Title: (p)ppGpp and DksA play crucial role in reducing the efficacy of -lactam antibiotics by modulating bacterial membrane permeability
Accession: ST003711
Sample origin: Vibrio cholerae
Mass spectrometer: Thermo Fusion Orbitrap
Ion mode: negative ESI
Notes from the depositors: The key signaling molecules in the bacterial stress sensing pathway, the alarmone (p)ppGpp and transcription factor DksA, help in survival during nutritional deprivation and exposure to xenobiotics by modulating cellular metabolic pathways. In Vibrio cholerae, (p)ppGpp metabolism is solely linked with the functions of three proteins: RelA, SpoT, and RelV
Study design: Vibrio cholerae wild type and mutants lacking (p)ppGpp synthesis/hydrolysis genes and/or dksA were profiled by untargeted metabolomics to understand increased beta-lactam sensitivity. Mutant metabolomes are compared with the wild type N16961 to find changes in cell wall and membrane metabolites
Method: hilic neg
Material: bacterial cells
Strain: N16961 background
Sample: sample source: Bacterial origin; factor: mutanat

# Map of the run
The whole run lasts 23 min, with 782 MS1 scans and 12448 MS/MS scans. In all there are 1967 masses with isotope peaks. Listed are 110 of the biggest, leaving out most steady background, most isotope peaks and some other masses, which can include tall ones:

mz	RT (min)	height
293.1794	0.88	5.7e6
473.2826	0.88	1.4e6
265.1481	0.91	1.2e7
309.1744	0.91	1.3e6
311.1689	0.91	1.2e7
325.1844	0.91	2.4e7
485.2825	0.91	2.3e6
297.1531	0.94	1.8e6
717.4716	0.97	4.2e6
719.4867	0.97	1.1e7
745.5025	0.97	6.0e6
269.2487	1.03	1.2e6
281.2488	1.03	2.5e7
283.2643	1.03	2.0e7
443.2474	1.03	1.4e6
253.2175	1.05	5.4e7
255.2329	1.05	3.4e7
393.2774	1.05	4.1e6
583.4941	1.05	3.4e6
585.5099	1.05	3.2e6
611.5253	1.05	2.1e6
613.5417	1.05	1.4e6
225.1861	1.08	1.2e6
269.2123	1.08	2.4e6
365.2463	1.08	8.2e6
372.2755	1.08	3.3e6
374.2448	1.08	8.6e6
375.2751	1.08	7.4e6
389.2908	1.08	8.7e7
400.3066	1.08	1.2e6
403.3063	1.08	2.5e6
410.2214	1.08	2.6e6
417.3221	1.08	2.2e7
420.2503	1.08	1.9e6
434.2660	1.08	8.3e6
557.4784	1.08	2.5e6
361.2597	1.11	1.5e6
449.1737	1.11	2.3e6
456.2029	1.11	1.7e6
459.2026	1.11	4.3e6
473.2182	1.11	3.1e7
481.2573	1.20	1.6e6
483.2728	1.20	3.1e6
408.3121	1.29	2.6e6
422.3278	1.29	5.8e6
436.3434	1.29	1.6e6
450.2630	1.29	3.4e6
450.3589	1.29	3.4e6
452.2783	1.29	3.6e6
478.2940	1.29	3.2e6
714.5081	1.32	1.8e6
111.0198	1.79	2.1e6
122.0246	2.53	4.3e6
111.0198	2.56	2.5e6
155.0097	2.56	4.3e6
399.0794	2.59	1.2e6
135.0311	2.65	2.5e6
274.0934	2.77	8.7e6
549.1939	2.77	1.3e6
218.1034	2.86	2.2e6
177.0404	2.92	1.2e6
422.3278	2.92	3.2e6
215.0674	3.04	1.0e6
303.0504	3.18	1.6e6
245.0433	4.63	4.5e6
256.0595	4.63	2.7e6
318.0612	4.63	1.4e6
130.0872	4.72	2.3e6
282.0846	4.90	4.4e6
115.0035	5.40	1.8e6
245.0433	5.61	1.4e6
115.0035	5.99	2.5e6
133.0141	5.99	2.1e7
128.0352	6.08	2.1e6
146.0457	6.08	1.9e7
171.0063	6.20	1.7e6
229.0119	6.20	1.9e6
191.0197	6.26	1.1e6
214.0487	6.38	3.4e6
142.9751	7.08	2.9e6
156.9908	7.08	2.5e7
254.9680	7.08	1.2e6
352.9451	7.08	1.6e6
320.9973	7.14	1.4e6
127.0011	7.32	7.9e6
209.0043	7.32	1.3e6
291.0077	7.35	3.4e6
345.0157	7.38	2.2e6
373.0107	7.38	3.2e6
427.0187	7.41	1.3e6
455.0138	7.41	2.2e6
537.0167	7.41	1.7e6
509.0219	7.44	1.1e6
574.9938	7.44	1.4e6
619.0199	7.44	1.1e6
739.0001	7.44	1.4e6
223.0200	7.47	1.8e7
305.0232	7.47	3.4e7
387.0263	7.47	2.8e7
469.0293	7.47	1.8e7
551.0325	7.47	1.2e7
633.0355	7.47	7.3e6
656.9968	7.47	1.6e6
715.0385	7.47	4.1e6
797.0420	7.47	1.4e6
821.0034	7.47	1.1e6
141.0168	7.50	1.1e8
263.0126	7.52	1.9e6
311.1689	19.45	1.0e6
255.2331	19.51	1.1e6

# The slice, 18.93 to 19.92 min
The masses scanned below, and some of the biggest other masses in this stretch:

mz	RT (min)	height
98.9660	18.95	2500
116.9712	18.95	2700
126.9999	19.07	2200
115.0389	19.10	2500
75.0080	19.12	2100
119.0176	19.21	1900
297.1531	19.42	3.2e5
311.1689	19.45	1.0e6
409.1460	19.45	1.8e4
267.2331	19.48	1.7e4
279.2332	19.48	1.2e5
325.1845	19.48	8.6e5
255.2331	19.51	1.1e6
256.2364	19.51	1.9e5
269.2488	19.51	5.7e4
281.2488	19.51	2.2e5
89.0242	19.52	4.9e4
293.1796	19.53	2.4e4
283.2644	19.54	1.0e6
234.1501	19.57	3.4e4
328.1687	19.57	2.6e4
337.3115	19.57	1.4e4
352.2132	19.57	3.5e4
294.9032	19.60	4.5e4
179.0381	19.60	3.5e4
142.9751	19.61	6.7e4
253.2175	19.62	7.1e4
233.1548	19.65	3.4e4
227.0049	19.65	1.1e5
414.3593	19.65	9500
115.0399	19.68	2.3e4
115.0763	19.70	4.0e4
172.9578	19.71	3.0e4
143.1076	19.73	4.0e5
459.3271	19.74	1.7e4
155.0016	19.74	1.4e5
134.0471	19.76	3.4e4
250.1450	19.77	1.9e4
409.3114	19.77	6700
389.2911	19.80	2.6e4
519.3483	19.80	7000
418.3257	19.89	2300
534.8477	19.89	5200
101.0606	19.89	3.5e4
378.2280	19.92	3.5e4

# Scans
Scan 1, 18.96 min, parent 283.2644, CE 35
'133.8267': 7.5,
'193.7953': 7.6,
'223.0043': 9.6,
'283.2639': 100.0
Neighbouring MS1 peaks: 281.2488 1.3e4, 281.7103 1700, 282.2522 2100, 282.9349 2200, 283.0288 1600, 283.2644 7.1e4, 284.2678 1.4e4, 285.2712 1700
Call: Best ion formula, uncertain: C18H35O2-.

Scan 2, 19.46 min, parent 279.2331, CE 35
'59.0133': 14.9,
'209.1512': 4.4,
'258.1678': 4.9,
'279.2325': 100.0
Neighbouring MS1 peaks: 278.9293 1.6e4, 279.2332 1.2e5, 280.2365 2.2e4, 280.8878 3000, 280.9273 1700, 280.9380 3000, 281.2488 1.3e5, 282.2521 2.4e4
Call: Composition C18H31O2-; not identified further. (p = 0.90).
Fragment ions: 279.2325 C18H31O2- (precursor) | 59.0133 C2H3O2-

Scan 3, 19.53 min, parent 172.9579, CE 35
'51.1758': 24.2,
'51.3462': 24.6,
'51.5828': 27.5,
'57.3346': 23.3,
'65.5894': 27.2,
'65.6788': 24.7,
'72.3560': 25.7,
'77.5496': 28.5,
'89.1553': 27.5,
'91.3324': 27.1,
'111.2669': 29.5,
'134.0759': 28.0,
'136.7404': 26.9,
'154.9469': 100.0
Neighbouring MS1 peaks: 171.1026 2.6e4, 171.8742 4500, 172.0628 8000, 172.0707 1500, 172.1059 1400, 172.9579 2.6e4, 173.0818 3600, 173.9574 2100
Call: Reads as inorganic or metal-containing ion. This scan alone may not settle the call. (p = 0.78)

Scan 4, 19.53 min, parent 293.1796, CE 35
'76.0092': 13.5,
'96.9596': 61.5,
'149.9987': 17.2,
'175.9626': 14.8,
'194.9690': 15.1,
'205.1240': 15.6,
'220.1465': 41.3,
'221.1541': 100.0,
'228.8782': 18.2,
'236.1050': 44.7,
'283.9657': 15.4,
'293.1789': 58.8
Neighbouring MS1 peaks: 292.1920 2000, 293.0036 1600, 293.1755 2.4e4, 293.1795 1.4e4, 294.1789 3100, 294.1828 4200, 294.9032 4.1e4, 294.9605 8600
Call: Composition C14H29O4S-; not identified further. The spectrum may be mixed.

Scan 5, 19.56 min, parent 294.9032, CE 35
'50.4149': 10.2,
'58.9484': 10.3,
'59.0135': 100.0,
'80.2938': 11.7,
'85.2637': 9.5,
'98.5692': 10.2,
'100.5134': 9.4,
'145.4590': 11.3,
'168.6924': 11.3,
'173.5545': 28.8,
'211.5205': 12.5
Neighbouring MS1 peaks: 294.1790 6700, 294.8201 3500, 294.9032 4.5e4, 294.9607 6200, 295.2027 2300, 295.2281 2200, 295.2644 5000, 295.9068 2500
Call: Reads as salt cluster ion (C4H6O8ClK2-). This scan alone may not settle the call. (p = 0.94)

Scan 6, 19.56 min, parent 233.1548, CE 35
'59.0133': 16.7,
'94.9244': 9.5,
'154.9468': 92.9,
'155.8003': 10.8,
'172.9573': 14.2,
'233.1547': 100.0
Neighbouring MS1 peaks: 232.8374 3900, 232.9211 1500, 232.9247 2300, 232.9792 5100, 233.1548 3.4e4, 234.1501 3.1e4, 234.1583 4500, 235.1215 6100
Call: Composition C15H21O2-; not identified further. May be an in-source fragment. Much of the strong signal is not assigned to this ion.

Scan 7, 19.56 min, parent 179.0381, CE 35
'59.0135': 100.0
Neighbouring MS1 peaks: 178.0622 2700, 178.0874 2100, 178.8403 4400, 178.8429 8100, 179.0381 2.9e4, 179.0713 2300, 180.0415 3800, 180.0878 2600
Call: Ion C6H11O4S-, likely [M-H]- of C6H12O4S; structure open. This scan alone may not settle the call. (p = 0.84).
Fragment ions: 59.0135 C2H3O2-

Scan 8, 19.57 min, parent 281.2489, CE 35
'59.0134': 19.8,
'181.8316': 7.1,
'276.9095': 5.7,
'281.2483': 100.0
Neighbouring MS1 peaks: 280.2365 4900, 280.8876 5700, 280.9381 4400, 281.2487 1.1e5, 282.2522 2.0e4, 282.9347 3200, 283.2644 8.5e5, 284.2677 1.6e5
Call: Composition C18H33O2-; not identified further. (p = 0.91).
Fragment ions: 281.2483 C18H33O2- (precursor) | 59.0134 C2H3O2-
Structure candidates for C18H34O2 [M-H]-, most likely first: 11E-Hexadecenyl acetate, CCCCC=CCCCCCCCCCCOC(C)=O: 9% | 7-Hexadecenyl acetate, CCCCCCCCC=CCCCCCCOC(C)=O: 6% | 9E-hexadecenyl acetate, CCCCCCC=CCCCCCCCCOC(C)=O: 3% | not listed: 82%

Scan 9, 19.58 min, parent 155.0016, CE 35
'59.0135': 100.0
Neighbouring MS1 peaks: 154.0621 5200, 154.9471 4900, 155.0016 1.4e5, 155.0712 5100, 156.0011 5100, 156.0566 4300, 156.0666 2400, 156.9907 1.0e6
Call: Best ion formula, uncertain: C3H7O5S-. The call may need more than this one scan. (p = 0.82).
Fragment ions: 59.0135 C2H3O2- loss of CH4O3S
Structure candidates for C3H8O5S [M-H]-, most likely first: LLQ, O=S(=O)(O)CC(O)CO: 45% | 2,2-dihydroxypropane-1-sulfonic acid, CC(O)(O)CS(=O)(=O)O: 3% | not listed: 52%

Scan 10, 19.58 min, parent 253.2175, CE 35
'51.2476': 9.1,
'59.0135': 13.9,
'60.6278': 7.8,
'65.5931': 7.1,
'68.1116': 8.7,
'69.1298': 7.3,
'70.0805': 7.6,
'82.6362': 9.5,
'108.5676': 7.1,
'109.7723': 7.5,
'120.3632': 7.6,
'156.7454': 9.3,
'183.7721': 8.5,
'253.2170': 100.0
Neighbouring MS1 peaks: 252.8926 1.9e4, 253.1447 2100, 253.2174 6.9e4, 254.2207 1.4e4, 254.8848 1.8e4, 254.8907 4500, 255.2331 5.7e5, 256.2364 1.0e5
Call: Best ion formula, uncertain: C16H29O2-. This scan alone may not settle the call.

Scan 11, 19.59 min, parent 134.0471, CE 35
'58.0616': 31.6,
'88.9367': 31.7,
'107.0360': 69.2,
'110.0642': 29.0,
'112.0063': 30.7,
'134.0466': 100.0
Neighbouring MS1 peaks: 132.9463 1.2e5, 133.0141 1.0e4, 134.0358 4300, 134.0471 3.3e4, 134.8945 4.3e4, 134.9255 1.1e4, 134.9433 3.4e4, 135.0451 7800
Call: Best ion formula, uncertain: C5H4N5-.

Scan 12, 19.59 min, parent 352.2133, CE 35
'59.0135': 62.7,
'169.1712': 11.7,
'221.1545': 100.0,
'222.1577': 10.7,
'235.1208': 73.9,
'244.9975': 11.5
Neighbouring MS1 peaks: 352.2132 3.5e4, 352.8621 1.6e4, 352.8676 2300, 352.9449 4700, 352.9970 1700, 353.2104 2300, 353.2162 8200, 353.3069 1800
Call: Ranked ion formulas (unconfirmed): C19H30NO5- 0.87. The first would be C19H31NO5 as [M-H]-. Assuming C19H30NO5-: assigned ions: 221.1545 C14H21O2-, 59.0135 C2H3O2-. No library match.

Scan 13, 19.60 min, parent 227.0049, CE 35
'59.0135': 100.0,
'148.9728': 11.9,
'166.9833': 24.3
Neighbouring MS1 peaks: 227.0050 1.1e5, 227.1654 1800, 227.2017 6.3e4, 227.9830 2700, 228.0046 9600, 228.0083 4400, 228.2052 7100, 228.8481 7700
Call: Precursor loses C2H4O2 to 166.9833. Ranked ion formulas (unconfirmed): C6H11O5S2- 0.30. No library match.

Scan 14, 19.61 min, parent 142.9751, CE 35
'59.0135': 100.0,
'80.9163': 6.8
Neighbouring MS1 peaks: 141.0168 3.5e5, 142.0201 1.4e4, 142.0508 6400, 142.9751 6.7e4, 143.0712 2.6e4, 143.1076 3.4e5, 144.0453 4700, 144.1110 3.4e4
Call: Best ion formula, uncertain: C2H4ClO5-. Another ion of the same compound would help confirm this. (p = 0.81) The spectrum may be mixed.

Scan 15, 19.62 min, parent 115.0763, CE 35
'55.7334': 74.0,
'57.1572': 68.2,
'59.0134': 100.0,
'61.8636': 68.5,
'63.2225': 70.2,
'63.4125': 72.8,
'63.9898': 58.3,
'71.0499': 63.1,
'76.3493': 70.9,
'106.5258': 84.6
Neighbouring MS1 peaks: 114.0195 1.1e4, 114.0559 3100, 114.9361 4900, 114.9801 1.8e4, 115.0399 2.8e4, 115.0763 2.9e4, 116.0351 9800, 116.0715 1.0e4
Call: Best ion formula, uncertain: C6H11O2-. Much of the strong signal is not assigned to this ion. The spectrum may be mixed.

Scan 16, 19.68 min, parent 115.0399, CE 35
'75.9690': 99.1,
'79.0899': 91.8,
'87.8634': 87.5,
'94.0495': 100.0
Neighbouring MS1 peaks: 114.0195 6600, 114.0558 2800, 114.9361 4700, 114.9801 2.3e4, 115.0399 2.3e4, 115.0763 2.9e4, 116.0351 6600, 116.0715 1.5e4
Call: Composition C5H7O3-; not identified further. This scan alone may not settle the call. Much of the strong signal is not assigned to this ion. The spectrum may be mixed.

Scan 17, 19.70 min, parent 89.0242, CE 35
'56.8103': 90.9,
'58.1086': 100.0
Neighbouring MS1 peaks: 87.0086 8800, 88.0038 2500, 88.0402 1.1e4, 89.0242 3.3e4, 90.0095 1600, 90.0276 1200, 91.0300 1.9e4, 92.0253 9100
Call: Composition C3H5O3-; not identified further. May be an in-source fragment. Much of the strong signal is not assigned to this ion.

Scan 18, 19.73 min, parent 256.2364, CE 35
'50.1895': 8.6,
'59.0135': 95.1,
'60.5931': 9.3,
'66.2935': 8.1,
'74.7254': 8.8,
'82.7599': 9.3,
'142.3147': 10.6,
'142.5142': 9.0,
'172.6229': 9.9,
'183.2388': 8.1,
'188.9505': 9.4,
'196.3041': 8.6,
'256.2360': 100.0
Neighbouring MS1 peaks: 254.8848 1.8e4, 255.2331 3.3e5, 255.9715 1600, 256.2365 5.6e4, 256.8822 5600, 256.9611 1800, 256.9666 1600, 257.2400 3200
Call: Ion C16H31O2-, likely [M-H]- of C16H32O2; structure open. The selected precursor is its M+1 isotope peak. (p = 0.74)

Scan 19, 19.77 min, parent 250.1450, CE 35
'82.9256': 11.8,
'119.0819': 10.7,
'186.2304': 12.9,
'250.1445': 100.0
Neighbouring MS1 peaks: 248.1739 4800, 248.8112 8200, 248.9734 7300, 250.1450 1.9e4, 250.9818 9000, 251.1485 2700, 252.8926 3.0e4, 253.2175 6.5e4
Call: Best ion formula, uncertain: C14H20NO3-.

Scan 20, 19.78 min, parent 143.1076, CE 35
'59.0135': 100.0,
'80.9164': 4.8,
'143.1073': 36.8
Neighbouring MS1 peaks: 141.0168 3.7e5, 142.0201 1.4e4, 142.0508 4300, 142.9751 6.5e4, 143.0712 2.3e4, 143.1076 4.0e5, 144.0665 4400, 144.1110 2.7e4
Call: Ion C8H15O2-, likely [M-H]- of C8H16O2; structure open. (p = 0.76).
Fragment ions: 143.1073 C8H15O2- (precursor) | 59.0135 C2H3O2- loss of C6H12
Structure candidates for C8H16O2 [M-H]-, most likely first: Hexyl acetate, CCCCCCOC(C)=O: 25% | not listed: 75%

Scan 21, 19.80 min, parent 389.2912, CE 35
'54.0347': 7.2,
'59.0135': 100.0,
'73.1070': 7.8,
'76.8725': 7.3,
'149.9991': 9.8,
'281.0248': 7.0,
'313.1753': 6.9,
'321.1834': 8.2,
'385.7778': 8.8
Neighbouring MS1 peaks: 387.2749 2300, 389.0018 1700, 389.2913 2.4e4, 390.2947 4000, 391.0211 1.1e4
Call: Best ion formula, uncertain: C21H41O6-. (p = 0.73).
Fragment ions: 59.0135 C2H3O2-

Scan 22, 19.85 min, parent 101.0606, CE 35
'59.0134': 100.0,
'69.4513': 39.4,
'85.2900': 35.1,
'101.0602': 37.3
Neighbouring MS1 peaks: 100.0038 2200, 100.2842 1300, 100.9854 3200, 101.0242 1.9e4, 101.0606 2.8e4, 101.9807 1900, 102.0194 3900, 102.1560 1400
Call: Ion C5H9O2-, likely [M-H]- of C5H10O2; structure open. This scan alone may not settle the call. (p = 0.83).
Fragment ions: 101.0602 C5H9O2- (precursor) | 59.0134 C2H3O2- loss of C3H6

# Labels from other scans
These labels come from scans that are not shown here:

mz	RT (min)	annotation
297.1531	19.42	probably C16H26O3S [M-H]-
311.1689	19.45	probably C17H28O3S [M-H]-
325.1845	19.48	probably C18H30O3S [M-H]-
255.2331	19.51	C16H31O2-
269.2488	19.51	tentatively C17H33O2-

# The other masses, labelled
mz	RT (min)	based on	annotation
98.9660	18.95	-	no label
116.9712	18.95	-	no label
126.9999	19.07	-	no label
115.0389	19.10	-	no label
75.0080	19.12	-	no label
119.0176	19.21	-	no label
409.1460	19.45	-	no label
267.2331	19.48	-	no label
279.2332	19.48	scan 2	C18H31O2-
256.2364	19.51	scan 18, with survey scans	probably an isotope peak of 255.2331
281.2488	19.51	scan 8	C18H33O2-
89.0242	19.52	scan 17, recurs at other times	probably C3H5O3- (the spectrum may be mixed) (perhaps background, or a peak's tail)
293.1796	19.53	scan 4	probably C14H29O4S- (the spectrum may be mixed)
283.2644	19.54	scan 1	tentatively C18H35O2-
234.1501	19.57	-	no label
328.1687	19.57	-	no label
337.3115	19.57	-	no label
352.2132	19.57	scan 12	no label
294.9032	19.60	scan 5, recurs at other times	probably a salt cluster ion (perhaps background, or a peak's tail)
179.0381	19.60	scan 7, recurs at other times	probably C6H12O4S [M-H]- (perhaps background, or a peak's tail)
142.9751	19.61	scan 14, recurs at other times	tentatively C2H4ClO5- (the spectrum may be mixed) (perhaps background, or a peak's tail)
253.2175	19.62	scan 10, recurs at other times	tentatively C16H29O2- (perhaps background, or a peak's tail)
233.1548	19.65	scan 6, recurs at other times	probably C15H21O2- (the spectrum may be mixed) (perhaps background, or a peak's tail)
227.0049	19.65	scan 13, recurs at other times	no label (perhaps background, or a peak's tail)
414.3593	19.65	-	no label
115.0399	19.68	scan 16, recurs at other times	probably C5H7O3- (the spectrum may be mixed) (perhaps background, or a peak's tail)
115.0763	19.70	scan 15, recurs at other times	tentatively C6H11O2- (the spectrum may be mixed) (perhaps background, or a peak's tail)
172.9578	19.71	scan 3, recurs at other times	probably an inorganic or metal-containing ion (perhaps background, or a peak's tail)
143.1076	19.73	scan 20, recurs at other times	probably C8H16O2 [M-H]- (perhaps background, or a peak's tail)
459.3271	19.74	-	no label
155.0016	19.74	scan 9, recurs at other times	tentatively C3H7O5S- (perhaps background, or a peak's tail)
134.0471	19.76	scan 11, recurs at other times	tentatively C5H4N5- (perhaps background, or a peak's tail)
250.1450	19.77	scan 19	tentatively C14H20NO3-
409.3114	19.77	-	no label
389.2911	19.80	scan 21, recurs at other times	tentatively C21H41O6- (perhaps background, or a peak's tail)
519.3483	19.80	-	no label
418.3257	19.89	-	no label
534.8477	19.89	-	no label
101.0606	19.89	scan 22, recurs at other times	probably C5H10O2 [M-H]- (perhaps background, or a peak's tail)
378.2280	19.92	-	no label